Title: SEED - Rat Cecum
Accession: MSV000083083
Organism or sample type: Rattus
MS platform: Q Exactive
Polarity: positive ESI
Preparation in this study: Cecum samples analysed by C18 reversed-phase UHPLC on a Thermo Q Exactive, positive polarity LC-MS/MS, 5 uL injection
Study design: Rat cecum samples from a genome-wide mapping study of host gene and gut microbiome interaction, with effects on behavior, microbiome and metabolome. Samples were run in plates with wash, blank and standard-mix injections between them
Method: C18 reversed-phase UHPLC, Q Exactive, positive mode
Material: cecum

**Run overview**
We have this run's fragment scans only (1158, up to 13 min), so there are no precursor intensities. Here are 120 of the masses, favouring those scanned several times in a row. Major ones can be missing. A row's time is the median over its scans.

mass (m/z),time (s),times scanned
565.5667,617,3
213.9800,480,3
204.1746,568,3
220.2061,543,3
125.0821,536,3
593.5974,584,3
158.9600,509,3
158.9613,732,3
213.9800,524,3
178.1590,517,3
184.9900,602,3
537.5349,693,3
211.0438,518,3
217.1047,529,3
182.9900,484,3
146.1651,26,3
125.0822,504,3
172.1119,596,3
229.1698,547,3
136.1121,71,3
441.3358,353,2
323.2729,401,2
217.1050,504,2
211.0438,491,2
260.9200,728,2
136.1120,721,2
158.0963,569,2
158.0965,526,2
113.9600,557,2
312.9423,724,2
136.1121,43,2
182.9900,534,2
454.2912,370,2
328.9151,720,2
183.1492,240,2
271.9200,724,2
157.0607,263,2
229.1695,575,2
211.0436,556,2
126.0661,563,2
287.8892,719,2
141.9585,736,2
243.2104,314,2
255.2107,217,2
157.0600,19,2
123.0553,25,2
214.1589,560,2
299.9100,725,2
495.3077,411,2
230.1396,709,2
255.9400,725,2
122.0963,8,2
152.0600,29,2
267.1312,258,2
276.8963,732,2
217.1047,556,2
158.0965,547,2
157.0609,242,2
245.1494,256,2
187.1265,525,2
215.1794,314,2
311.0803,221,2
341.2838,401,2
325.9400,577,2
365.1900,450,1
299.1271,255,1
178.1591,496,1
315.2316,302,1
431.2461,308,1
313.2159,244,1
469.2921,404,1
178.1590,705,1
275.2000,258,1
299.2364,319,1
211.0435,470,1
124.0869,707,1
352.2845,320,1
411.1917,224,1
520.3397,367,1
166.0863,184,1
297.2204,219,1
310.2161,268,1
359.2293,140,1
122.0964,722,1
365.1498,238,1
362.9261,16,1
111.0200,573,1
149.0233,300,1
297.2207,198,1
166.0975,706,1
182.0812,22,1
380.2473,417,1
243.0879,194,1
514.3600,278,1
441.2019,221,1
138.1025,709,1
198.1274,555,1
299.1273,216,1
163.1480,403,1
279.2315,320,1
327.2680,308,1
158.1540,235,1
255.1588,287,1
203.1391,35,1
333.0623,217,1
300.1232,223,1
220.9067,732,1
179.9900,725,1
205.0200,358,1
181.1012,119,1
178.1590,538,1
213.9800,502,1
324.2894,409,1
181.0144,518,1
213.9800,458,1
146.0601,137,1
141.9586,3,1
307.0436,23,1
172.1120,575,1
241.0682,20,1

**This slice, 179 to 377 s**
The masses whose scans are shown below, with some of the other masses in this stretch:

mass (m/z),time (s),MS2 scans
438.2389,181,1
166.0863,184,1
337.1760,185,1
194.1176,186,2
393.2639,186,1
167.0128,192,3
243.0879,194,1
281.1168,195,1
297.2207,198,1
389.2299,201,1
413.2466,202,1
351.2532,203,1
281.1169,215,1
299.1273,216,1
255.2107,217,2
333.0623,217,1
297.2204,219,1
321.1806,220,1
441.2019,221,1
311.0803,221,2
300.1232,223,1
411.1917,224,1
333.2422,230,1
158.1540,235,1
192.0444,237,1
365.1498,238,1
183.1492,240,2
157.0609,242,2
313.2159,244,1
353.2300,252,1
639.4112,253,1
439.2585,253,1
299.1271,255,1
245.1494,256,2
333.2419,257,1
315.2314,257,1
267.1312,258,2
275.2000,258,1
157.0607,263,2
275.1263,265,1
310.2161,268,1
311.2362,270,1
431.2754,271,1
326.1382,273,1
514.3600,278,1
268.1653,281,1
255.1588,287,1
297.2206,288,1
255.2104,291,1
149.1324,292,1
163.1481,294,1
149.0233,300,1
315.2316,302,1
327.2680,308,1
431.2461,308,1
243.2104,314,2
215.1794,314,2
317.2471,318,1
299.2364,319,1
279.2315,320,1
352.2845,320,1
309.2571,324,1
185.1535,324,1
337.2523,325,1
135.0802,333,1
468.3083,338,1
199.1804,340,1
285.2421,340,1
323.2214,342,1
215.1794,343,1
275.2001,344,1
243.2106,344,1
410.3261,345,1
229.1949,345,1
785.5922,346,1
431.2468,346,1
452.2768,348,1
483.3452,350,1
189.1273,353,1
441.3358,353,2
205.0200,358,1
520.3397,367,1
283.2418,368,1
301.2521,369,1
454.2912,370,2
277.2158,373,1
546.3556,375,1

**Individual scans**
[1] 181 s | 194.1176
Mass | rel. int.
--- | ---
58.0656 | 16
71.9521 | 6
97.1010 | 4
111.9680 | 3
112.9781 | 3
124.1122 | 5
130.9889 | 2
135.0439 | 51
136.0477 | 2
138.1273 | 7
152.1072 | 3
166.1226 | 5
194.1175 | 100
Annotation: Likely formula C11H16NO2 ([M]+, ion C11H16NO2+). Estimated probability 0.78.
Peak assignments: 194.1175 C11H16NO2+ precursor | 166.1226 C10H16NO+ (CO lost) | 152.1072 C9H14NO+ (C2H2O lost) | 138.1273 C9H16N+ (C2O2 lost) | 135.0439 C8H7O2+ (C3H9N lost) | 124.1122 C8H14N+ (C3H2O2 lost) | 97.1010 C7H13+ (C4H3NO2 lost) | 58.0656 C3H8N+ (C8H8O2 lost)
Possible structures for C11H16NO2 [M]+ (probability): (4-carboxyphenyl)methyl-trimethylazanium, C[N+](C)(C)Cc1ccc(C(=O)O)cc1 0.48 | (3-carboxyphenyl)methyl-trimethylazanium, C[N+](C)(C)Cc1cccc(C(=O)O)c1 0.03 | other 0.49

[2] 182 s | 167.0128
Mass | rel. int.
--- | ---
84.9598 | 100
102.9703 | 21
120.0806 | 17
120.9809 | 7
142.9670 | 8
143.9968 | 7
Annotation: Probably not a sample metabolite as such: calcium adduct ion, CaC5H7N2O2+. Estimated probability 0.86.

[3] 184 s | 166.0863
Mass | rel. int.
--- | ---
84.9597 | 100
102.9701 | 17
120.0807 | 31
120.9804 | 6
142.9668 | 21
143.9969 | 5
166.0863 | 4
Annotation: The ion is C9H12NO2+. Some main peaks are unassigned, so the spectrum may be mixed.

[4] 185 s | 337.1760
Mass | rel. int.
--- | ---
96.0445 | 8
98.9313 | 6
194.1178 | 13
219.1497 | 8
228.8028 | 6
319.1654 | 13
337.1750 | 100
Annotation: Formula C17H24N2O5 ([M+H]+), rings plus double bonds: 7. No structure assigned.
Peak assignments: 337.1750 C17H25N2O5+ precursor | 319.1654 C17H23N2O4+ (H2O lost) | 219.1497 C13H19N2O+ (C4H6O4 lost) | 194.1178 C11H16NO2+ (C6H9NO3 lost) | 96.0445 C5H6NO+

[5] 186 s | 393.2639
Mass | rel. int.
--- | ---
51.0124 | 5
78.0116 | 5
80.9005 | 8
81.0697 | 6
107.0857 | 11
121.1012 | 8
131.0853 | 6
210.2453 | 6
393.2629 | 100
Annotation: Tentative composition C23H37O5+. Estimated probability 0.67.
Peak assignments: 393.2629 C23H37O5+ precursor | 131.0853 C10H11+ | 121.1012 C9H13+ | 107.0857 C8H11+ | 81.0697 C6H9+
Possible structures for C23H36O5 [M+H]+ (probability): COC(=O)C(=CC(CC(C)C1C=CC(C)(O)CC1)OC(C)=O)CCC=C(C)C 0.11 | COCOC1C=C(C(=O)OC)C(C)(CCC(C)=CCCC(C)=CC=O)C(C)C1 0.04 | O=C1CC(C2(CCCCC(O)CCCCC3(C4COC(=O)C4)CC3)CC2)CO1 0.04 | other 0.81

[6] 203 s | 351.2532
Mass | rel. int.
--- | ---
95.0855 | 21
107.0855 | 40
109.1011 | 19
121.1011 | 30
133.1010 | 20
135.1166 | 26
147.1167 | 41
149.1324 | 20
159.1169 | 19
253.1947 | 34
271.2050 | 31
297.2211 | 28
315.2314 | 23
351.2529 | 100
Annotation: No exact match. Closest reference: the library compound, CC1CCC2(CO)C(C(=O)O)=CCCC2C1(C)CCC(CO)CCO ([M+H-H2O]+ 337.2373), shifted by +14.0157 (+CH2). That gives C21H35O4+. The link is tentative.
Peak assignments: 351.2529 C21H35O4+ precursor | 315.2314 C21H31O2+ (2 H2O lost) | 297.2211 C21H29O+ (3 H2O lost) | 159.1169 C12H15+ (C9H20O4 lost) | 149.1324 C11H17+ | 147.1167 C11H15+ | 135.1166 C10H15+ | 133.1010 C10H13+ | 121.1011 C9H13+ | 109.1011 C8H13+ | 107.0855 C8H11+ | 95.0855 C7H11+

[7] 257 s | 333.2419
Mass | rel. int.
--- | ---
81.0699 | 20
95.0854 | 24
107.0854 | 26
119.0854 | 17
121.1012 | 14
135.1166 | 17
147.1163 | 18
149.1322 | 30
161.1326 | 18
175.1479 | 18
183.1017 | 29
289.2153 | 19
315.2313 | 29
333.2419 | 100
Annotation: Level 3: related to the [M+H-H2O]+ ion of ChenoDeoxyCholic acid, CC(CCC(=O)O)C1CCC2C3C(O)CC4CC(O)CCC4(C)C3CCC12C, with -C3H6 (-42.0470 Da). That gives C21H33O3+. The scaffold is a hypothesis.
Peak assignments: 333.2419 C21H33O3+ precursor | 315.2313 C21H31O2+ (H2O lost) | 175.1479 C13H19+ (C8H14O3 lost) | 161.1326 C12H17+ (C9H16O3 lost) | 149.1322 C11H17+ (C10H16O3 lost) | 147.1163 C11H15+ (C10H18O3 lost) | 135.1166 C10H15+ (C11H18O3 lost) | 121.1012 C9H13+ | 119.0854 C9H11+ | 107.0854 C8H11+ | 95.0854 C7H11+ | 81.0699 C6H9+

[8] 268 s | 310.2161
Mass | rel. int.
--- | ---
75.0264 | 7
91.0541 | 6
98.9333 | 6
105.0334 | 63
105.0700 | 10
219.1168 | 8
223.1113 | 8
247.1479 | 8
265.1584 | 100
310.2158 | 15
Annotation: The ion is C21H28NO+. Estimated probability 1.00. Class: Benzene and substituted derivatives.
Peak assignments: 310.2158 C21H28NO+ precursor | 265.1584 C19H21O+ (C2H7N lost) | 247.1479 C19H19+ | 223.1113 C16H15O+ (C5H13N lost) | 105.0700 C8H9+ | 105.0334 C7H5O+ | 91.0541 C7H7+

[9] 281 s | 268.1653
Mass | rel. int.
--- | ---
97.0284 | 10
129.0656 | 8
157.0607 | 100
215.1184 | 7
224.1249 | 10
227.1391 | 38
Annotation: The ion is C13H22N3O3+. Another ion of the same compound would help confirm this. Estimated probability 0.97.
Peak assignments: 227.1391 C11H19N2O3+ (C2H3N lost) | 215.1184 C13H15N2O+ (2 H2O + NH3 lost) | 157.0607 C6H9N2O3+ (C7H13N lost) | 129.0656 C5H9N2O2+ (C8H13NO lost) | 97.0284 C5H5O2+ (C8H17N3O lost)

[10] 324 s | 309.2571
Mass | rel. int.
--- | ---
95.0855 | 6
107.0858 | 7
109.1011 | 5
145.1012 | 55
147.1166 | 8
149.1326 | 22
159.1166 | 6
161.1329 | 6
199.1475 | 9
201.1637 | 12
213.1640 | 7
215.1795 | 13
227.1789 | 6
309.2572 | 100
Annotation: The ion is C23H33+. Possibly formed in the source. Estimated probability 0.93.
Peak assignments: 309.2572 C23H33+ precursor | 227.1789 C17H23+ (C6H10 lost) | 215.1795 C16H23+ (C7H10 lost) | 213.1640 C16H21+ (C7H12 lost) | 201.1637 C15H21+ (C8H12 lost) | 199.1475 C15H19+ (C8H14 lost) | 161.1329 C12H17+ (C11H16 lost) | 159.1166 C12H15+ (C11H18 lost) | 149.1326 C11H17+ (C12H16 lost) | 147.1166 C11H15+ (C12H18 lost) | 145.1012 C11H13+ (C12H20 lost) | 109.1011 C8H13+ | 107.0858 C8H11+ | 95.0855 C7H11+

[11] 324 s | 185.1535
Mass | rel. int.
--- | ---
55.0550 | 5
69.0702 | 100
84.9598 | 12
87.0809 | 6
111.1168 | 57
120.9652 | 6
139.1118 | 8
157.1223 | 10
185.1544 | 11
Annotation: The ion is C11H21O2+. Estimated probability 1.00.
Peak assignments: 185.1544 C11H21O2+ precursor | 157.1223 C9H17O2+ (C2H4 lost) | 139.1118 C9H15O+ (C2H6O lost) | 111.1168 C8H15+ (C3H6O2 lost) | 87.0809 C5H11O+ (C6H10O lost) | 69.0702 C5H9+ (C6H12O2 lost) | 55.0550 C4H7+ (C7H14O2 lost)

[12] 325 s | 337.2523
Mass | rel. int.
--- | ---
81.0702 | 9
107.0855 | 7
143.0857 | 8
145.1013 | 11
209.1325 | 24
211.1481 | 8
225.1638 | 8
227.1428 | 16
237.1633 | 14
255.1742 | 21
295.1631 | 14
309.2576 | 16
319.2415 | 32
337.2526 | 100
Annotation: The ion is C24H33O+. Estimated probability 0.90.
Peak assignments: 337.2526 C24H33O+ precursor | 319.2415 C24H31+ (H2O lost) | 309.2576 C23H33+ (CO lost) | 255.1742 C18H23O+ (C6H10 lost) | 237.1633 C18H21+ (C6H12O lost) | 227.1428 C16H19O+ (C8H14 lost) | 225.1638 C17H21+ (C7H12O lost) | 211.1481 C16H19+ (C8H14O lost) | 209.1325 C16H17+ (C8H16O lost) | 145.1013 C11H13+ (C13H20O lost) | 143.0857 C11H11+ (C13H22O lost) | 107.0855 C8H11+ | 81.0702 C6H9+

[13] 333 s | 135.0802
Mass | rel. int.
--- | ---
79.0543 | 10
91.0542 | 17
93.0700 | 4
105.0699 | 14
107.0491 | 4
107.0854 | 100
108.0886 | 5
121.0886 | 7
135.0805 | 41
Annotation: Likely formula C9H10O ([M+H]+, ion C9H11O+). Estimated probability 0.88. Class: Benzene and substituted derivatives.
Peak assignments: 135.0805 C9H11O+ precursor | 107.0854 C8H11+ (CO lost) | 107.0491 C7H7O+ (C2H4 lost) | 105.0699 C8H9+ (CH2O lost) | 93.0700 C7H9+ (C2H2O lost) | 91.0542 C7H7+ (C2H4O lost) | 79.0543 C6H7+ (C3H4O lost)
Possible structures for C9H10O [M+H]+ (probability): 3,4-Dimethylbenzaldehyde, Cc1ccc(C=O)cc1C 0.15 | 2,4-Dimethylbenzaldehyde, Cc1ccc(C=O)c(C)c1 0.07 | 3,5-Dimethylbenzaldehyde, Cc1cc(C)cc(C=O)c1 0.04 | other 0.74

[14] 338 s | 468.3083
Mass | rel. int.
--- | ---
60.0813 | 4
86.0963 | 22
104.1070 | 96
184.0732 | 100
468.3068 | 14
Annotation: lysophosphatidylcholine; LPC 14:0; C22H46NO7P; [M+H]+.
Peak assignments: 468.3068 C22H47NO7P+ precursor | 184.0732 C5H15NO4P+ | 104.1070 C5H14NO+ | 86.0963 C5H12N+ | 60.0813 C3H10N+

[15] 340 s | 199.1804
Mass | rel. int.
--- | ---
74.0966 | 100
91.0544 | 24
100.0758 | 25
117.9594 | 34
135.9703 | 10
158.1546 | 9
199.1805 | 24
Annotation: Likely formula C11H22N2O ([M+H]+, ion C11H23N2O+). Estimated probability 0.95. Class: Organic carbonic acids and derivatives.
Peak assignments: 199.1805 C11H23N2O+ precursor | 158.1546 C9H20NO+ (C2H3N lost) | 100.0758 C5H10NO+ (C6H13N lost) | 91.0544 C7H7+ | 74.0966 C4H12N+ (C7H11NO lost)
Possible structures for C11H22N2O [M+H]+ (probability): 3-cyclohexyl-1,1-diethylurea, CCN(CC)C(=O)NC1CCCCC1 0.38 | other 0.62

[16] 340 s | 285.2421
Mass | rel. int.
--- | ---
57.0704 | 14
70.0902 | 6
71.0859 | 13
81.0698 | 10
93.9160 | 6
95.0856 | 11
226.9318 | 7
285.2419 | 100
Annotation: Likely formula C17H32O3 ([M+H]+, ion C17H33O3+). Estimated probability 0.97.
Peak assignments: 285.2419 C17H33O3+ precursor | 95.0856 C7H11+ (C10H22O3 lost) | 81.0698 C6H9+ | 71.0859 C5H11+ | 57.0704 C4H9+
Possible structures for C17H32O3 [M+H]+ (probability): 2-tetradecyloxirane-2-carboxylic acid, CCCCCCCCCCCCCCC1(C(=O)O)CO1 0.18 | Methyl 4-oxohexadecanoate, CCCCCCCCCCCCC(=O)CCC(=O)OC 0.03 | other 0.79

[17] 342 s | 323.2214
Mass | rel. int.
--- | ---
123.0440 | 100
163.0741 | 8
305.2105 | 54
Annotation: Likely formula C19H30O4 ([M+H]+, ion C19H31O4+). Estimated probability 0.97.
Peak assignments: 305.2105 C19H29O3+ (H2O lost) | 123.0440 C7H7O2+
Possible structures for C19H30O4 [M+H]+ (probability): O=C(O)CCCCCCCCCCCCc1cc(O)cc(O)c1 (in silico) 0.17 | other 0.83

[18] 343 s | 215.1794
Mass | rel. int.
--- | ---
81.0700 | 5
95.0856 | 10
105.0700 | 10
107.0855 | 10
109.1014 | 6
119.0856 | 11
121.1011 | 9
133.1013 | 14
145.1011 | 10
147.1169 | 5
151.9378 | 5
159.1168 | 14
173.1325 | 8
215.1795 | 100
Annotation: The ion is C16H23+. Estimated probability 1.00.
Peak assignments: 215.1795 C16H23+ precursor | 173.1325 C13H17+ (C3H6 lost) | 159.1168 C12H15+ (C4H8 lost) | 147.1169 C11H15+ (C5H8 lost) | 145.1011 C11H13+ (C5H10 lost) | 133.1013 C10H13+ (C6H10 lost) | 121.1011 C9H13+ (C7H10 lost) | 119.0856 C9H11+ (C7H12 lost) | 109.1014 C8H13+ (C8H10 lost) | 107.0855 C8H11+ (C8H12 lost) | 105.0700 C8H9+ (C8H14 lost) | 95.0856 C7H11+ (C9H12 lost) | 81.0700 C6H9+ (C10H14 lost)

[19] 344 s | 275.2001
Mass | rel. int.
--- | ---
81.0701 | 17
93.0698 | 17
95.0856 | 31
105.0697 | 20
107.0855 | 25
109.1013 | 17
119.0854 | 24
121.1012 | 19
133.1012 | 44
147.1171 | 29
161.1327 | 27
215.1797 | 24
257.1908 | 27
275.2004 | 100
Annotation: The ion is C18H27O2+. Estimated probability 1.00. Class: Fatty Acyls.
Peak assignments: 275.2004 C18H27O2+ precursor | 257.1908 C18H25O+ (H2O lost) | 215.1797 C16H23+ (C2H4O2 lost) | 161.1327 C12H17+ (C6H10O2 lost) | 147.1171 C11H15+ (C7H12O2 lost) | 133.1012 C10H13+ (C8H14O2 lost) | 121.1012 C9H13+ (C9H14O2 lost) | 119.0854 C9H11+ (C9H16O2 lost) | 109.1013 C8H13+ (C10H14O2 lost) | 107.0855 C8H11+ (C10H16O2 lost) | 105.0697 C8H9+ (C10H18O2 lost) | 95.0856 C7H11+ (C11H16O2 lost) | 93.0698 C7H9+ (C11H18O2 lost) | 81.0701 C6H9+ (C12H18O2 lost)

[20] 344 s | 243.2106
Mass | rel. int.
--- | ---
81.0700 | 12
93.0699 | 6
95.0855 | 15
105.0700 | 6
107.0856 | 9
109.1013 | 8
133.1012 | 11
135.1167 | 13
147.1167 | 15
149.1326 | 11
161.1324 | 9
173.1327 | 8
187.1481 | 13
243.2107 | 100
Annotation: The ion is C18H27+. Estimated probability 1.00.
Peak assignments: 243.2107 C18H27+ precursor | 187.1481 C14H19+ (C4H8 lost) | 173.1327 C13H17+ (C5H10 lost) | 161.1324 C12H17+ (C6H10 lost) | 149.1326 C11H17+ (C7H10 lost) | 147.1167 C11H15+ (C7H12 lost) | 135.1167 C10H15+ (C8H12 lost) | 133.1012 C10H13+ (C8H14 lost) | 109.1013 C8H13+ (C10H14 lost) | 107.0856 C8H11+ (C10H16 lost) | 105.0700 C8H9+ (C10H18 lost) | 95.0855 C7H11+ (C11H16 lost) | 93.0699 C7H9+ (C11H18 lost) | 81.0700 C6H9+ (C12H18 lost)

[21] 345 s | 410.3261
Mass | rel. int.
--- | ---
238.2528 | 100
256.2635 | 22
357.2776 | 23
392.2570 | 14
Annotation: The ion is C24H44NO4+. Estimated probability 0.99.
Peak assignments: 357.2776 C24H37O2+ (2 H2O + NH3 lost) | 256.2635 C16H34NO+ (C8H10O3 lost) | 238.2528 C16H32N+ (C8H12O4 lost)

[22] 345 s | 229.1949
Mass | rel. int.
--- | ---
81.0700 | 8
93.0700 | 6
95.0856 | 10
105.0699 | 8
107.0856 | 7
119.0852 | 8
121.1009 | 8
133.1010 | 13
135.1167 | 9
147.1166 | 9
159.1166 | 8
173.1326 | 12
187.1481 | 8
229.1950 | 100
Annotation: The ion is C17H25+. Estimated probability 0.99.
Peak assignments: 229.1950 C17H25+ precursor | 187.1481 C14H19+ (C3H6 lost) | 173.1326 C13H17+ (C4H8 lost) | 159.1166 C12H15+ (C5H10 lost) | 147.1166 C11H15+ (C6H10 lost) | 135.1167 C10H15+ (C7H10 lost) | 133.1010 C10H13+ (C7H12 lost) | 121.1009 C9H13+ (C8H12 lost) | 119.0852 C9H11+ (C8H14 lost) | 107.0856 C8H11+ (C9H14 lost) | 105.0699 C8H9+ (C9H16 lost) | 95.0856 C7H11+ (C10H14 lost) | 93.0700 C7H9+ (C10H16 lost) | 81.0700 C6H9+ (C11H16 lost)

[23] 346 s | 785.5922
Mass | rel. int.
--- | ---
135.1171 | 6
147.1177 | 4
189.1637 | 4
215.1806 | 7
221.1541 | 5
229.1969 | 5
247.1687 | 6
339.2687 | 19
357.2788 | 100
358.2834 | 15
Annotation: The ion is C48H81O8+. Estimated probability 0.99. Class: Steroids and steroid derivatives.
Peak assignments: 357.2788 C24H37O2+ | 339.2687 C24H35O+ | 247.1687 C16H23O2+ | 221.1541 C14H21O2+ | 189.1637 C14H21+ | 147.1177 C11H15+ | 135.1171 C10H15+

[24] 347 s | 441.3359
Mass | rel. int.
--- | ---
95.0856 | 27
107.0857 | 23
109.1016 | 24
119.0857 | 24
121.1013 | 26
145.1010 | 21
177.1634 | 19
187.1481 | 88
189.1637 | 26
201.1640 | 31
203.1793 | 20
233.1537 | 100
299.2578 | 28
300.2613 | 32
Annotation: The ion is C29H45O3+. Estimated probability 1.00.
Peak assignments: 299.2578 C18H35O3+ (C11H10 lost) | 233.1537 C15H21O2+ | 203.1793 C15H23+ | 201.1640 C15H21+ | 189.1637 C14H21+ | 187.1481 C14H19+ | 177.1634 C13H21+ | 145.1010 C11H13+ | 121.1013 C9H13+ | 119.0857 C9H11+ | 109.1016 C8H13+ | 107.0857 C8H11+ | 95.0856 C7H11+

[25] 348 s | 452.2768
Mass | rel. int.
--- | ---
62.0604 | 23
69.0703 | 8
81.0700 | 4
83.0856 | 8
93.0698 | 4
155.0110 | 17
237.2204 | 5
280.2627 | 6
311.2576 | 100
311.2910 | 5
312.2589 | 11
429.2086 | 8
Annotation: Fragments are those of a lysophosphatidylethanolamine. Mass fits LPE 16:1, C21H42NO7P, as [M+H]+. The chain is known only by its carbons and double bonds.
Peak assignments: 311.2576 C19H35O3+ (C2H8NO4P lost) | 280.2627 C18H34NO+ (C3H9O6P lost) | 237.2204 C16H29O+ | 155.0110 C3H8O5P+ | 93.0698 C7H9+ | 83.0856 C6H11+ | 81.0700 C6H9+ | 69.0703 C5H9+ | 62.0604 C2H8NO+

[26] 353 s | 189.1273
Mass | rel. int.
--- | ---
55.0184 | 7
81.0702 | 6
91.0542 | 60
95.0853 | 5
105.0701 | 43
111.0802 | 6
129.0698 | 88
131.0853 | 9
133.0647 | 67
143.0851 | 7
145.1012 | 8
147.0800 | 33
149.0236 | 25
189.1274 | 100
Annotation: The ion is C13H17O+. Estimated probability 1.00.
Peak assignments: 189.1274 C13H17O+ precursor | 147.0800 C10H11O+ (C3H6 lost) | 145.1012 C11H13+ (C2H4O lost) | 143.0851 C11H11+ (C2H6O lost) | 133.0647 C9H9O+ (C4H8 lost) | 131.0853 C10H11+ (C3H6O lost) | 129.0698 C10H9+ (C3H8O lost) | 111.0802 C7H11O+ (C6H6 lost) | 105.0701 C8H9+ (C5H8O lost) | 95.0853 C7H11+ (C6H6O lost) | 91.0542 C7H7+ (C6H10O lost) | 81.0702 C6H9+ (C7H8O lost) | 55.0184 C3H3O+ (C10H14 lost)

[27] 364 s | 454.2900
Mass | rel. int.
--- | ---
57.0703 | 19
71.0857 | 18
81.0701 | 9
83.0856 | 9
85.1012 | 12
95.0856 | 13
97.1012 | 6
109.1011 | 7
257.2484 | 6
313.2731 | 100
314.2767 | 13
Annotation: The ion is C21H45NO7P+. Estimated probability 1.00. Class: Glycerophospholipids.
Peak assignments: 313.2731 C19H37O3+ (C2H8NO4P lost) | 109.1011 C8H13+ | 97.1012 C7H13+ | 95.0856 C7H11+ | 85.1012 C6H13+ | 83.0856 C6H11+ | 81.0701 C6H9+ | 71.0857 C5H11+ | 57.0703 C4H9+

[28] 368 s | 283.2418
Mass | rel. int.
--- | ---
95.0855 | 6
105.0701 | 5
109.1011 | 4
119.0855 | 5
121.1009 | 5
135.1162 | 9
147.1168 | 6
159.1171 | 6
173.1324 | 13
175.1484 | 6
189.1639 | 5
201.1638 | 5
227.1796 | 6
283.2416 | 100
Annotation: The ion is C21H31+. Estimated probability 0.99.
Peak assignments: 283.2416 C21H31+ precursor | 227.1796 C17H23+ (C4H8 lost) | 201.1638 C15H21+ (C6H10 lost) | 189.1639 C14H21+ (C7H10 lost) | 175.1484 C13H19+ (C8H12 lost) | 173.1324 C13H17+ (C8H14 lost) | 159.1171 C12H15+ (C9H16 lost) | 147.1168 C11H15+ (C10H16 lost) | 135.1162 C10H15+ (C11H16 lost) | 121.1009 C9H13+ (C12H18 lost) | 119.0855 C9H11+ (C12H20 lost) | 109.1011 C8H13+ (C13H18 lost) | 105.0701 C8H9+ (C13H22 lost) | 95.0855 C7H11+ (C14H20 lost)

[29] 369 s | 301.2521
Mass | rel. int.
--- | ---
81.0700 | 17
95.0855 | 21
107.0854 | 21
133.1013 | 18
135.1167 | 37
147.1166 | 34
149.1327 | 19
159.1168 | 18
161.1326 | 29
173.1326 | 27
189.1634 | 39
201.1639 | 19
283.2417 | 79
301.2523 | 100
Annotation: The ion is C21H33O+. Estimated probability 1.00. Class: Steroids and steroid derivatives.
Peak assignments: 301.2523 C21H33O+ precursor | 283.2417 C21H31+ (H2O lost) | 201.1639 C15H21+ (C6H12O lost) | 189.1634 C14H21+ (C7H12O lost) | 173.1326 C13H17+ (C8H16O lost) | 161.1326 C12H17+ (C9H16O lost) | 159.1168 C12H15+ (C9H18O lost) | 149.1327 C11H17+ (C10H16O lost) | 147.1166 C11H15+ (C10H18O lost) | 135.1167 C10H15+ (C11H18O lost) | 133.1013 C10H13+ (C11H20O lost) | 107.0854 C8H11+ (C13H22O lost) | 95.0855 C7H11+ | 81.0700 C6H9+

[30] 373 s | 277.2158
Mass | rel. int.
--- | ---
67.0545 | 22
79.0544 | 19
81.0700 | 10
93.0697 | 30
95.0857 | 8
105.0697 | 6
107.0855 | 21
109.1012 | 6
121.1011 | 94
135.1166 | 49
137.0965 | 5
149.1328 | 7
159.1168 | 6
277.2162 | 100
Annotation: The ion is C18H29O2+. Estimated probability 1.00. Class: Fatty Acyls.
Peak assignments: 277.2162 C18H29O2+ precursor | 159.1168 C12H15+ (C6H14O2 lost) | 149.1328 C11H17+ (C7H12O2 lost) | 137.0965 C9H13O+ (C9H16O lost) | 135.1166 C10H15+ (C8H14O2 lost) | 121.1011 C9H13+ (C9H16O2 lost) | 109.1012 C8H13+ (C10H16O2 lost) | 107.0855 C8H11+ (C10H18O2 lost) | 105.0697 C8H9+ (C10H20O2 lost) | 95.0857 C7H11+ (C11H18O2 lost) | 93.0697 C7H9+ (C11H20O2 lost) | 81.0700 C6H9+ (C12H20O2 lost) | 79.0544 C6H7+ (C12H22O2 lost) | 67.0545 C5H7+

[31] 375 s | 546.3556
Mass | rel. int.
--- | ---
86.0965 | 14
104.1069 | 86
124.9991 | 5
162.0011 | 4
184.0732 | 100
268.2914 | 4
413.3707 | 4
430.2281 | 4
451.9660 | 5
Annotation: LPC 20:3, C28H52NO7P, [M+H]+; lysophosphatidylcholine by its class-specific fragments.
Peak assignments: 184.0732 C5H15NO4P+ | 124.9991 C2H6O4P+ | 104.1069 C5H14NO+ | 86.0965 C5H12N+

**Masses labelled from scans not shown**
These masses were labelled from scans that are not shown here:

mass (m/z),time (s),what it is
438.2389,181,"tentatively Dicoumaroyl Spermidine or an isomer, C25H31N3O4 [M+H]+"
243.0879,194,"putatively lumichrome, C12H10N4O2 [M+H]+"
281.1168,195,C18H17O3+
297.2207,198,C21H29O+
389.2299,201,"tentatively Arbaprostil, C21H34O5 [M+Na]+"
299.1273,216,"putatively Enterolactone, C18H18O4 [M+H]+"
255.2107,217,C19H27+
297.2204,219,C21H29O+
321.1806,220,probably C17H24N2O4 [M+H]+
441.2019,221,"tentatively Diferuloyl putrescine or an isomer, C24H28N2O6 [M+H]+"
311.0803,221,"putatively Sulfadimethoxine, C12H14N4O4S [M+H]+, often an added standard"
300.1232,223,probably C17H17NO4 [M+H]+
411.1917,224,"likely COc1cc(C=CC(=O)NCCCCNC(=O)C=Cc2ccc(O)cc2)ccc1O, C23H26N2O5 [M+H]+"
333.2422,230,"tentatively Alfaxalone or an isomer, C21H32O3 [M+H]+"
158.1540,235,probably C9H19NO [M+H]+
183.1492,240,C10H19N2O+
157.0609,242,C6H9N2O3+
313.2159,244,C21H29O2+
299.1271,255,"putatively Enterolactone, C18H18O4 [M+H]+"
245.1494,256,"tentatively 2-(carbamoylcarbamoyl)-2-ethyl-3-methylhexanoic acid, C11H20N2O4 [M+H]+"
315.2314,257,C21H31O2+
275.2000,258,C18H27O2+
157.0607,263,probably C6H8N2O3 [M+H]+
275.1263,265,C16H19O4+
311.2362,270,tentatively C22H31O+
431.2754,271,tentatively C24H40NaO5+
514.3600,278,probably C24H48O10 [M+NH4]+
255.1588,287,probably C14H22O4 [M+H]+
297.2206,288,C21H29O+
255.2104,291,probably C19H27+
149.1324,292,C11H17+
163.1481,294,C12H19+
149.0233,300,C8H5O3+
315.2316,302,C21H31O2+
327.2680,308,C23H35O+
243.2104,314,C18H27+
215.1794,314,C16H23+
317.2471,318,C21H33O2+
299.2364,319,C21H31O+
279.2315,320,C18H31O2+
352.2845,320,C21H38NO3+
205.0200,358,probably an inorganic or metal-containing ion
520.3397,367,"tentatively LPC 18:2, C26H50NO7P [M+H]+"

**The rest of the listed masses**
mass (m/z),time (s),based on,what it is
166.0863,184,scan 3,probably C9H12NO2+ (the spectrum may be mixed)
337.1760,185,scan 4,probably C17H24N2O5 [M+H]+
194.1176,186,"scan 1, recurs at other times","probably C11H16NO2 [M]+ (perhaps background, or a peak's tail)"
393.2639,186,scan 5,tentatively C23H37O5+
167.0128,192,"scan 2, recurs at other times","probably a calcium adduct ion (perhaps background, or a peak's tail)"
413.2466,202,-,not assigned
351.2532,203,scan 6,C21H35O4+
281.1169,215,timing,probably [M+H-H2O]+ of the molecule that gives 299.1273 (putatively Enterolactone)
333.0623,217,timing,"probably [M+Na]+ of the molecule that gives 311.0803 (putatively Sulfadimethoxine), often an added standard"
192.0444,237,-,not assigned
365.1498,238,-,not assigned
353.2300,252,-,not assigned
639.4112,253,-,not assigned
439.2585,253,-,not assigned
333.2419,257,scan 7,C21H33O3+
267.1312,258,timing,probably [M+Na]+ of the molecule that gives 245.1494 (C11H20N2O4)
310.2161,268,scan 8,C21H28NO+
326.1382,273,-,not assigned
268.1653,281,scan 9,probably C13H22N3O3+
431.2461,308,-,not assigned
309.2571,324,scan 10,probably C23H33+
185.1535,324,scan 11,C11H21O2+
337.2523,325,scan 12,C24H33O+
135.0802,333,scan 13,probably C9H10O [M+H]+
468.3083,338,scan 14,"LPC 14:0, C22H46NO7P [M+H]+"
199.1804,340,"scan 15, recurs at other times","probably C11H22N2O [M+H]+ (perhaps background, or a peak's tail)"
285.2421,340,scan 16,probably C17H32O3 [M+H]+
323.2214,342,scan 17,probably C19H30O4 [M+H]+
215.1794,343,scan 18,C16H23+
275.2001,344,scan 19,C18H27O2+
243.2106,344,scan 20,C18H27+
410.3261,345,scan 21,C24H44NO4+
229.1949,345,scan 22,C17H25+
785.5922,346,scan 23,C48H81O8+
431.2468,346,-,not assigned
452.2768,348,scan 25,"LPE 16:1, C21H42NO7P [M+H]+"
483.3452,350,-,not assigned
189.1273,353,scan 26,C13H17O+
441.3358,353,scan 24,C29H45O3+
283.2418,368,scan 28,C21H31+
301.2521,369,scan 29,C21H33O+
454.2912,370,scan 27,C21H45NO7P+
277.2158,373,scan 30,C18H29O2+
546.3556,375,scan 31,"LPC 20:3, C28H52NO7P [M+H]+"

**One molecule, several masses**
- At 216 s, 2 masses probably come from one molecule, putatively Enterolactone (C18H18O4): 299.1273 [M+H]+ and 281.1169 [M+H-H2O]+.
- At 221 s, 2 masses probably come from one molecule, putatively Sulfadimethoxine (C12H14N4O4S), often an added standard: 311.0803 [M+H]+ and 333.0623 [M+Na]+.
- At 256 s, 2 masses probably come from one molecule, tentatively 2-(carbamoylcarbamoyl)-2-ethyl-3-methylhexanoic acid (C11H20N2O4): 245.1494 [M+H]+ and 267.1312 [M+Na]+.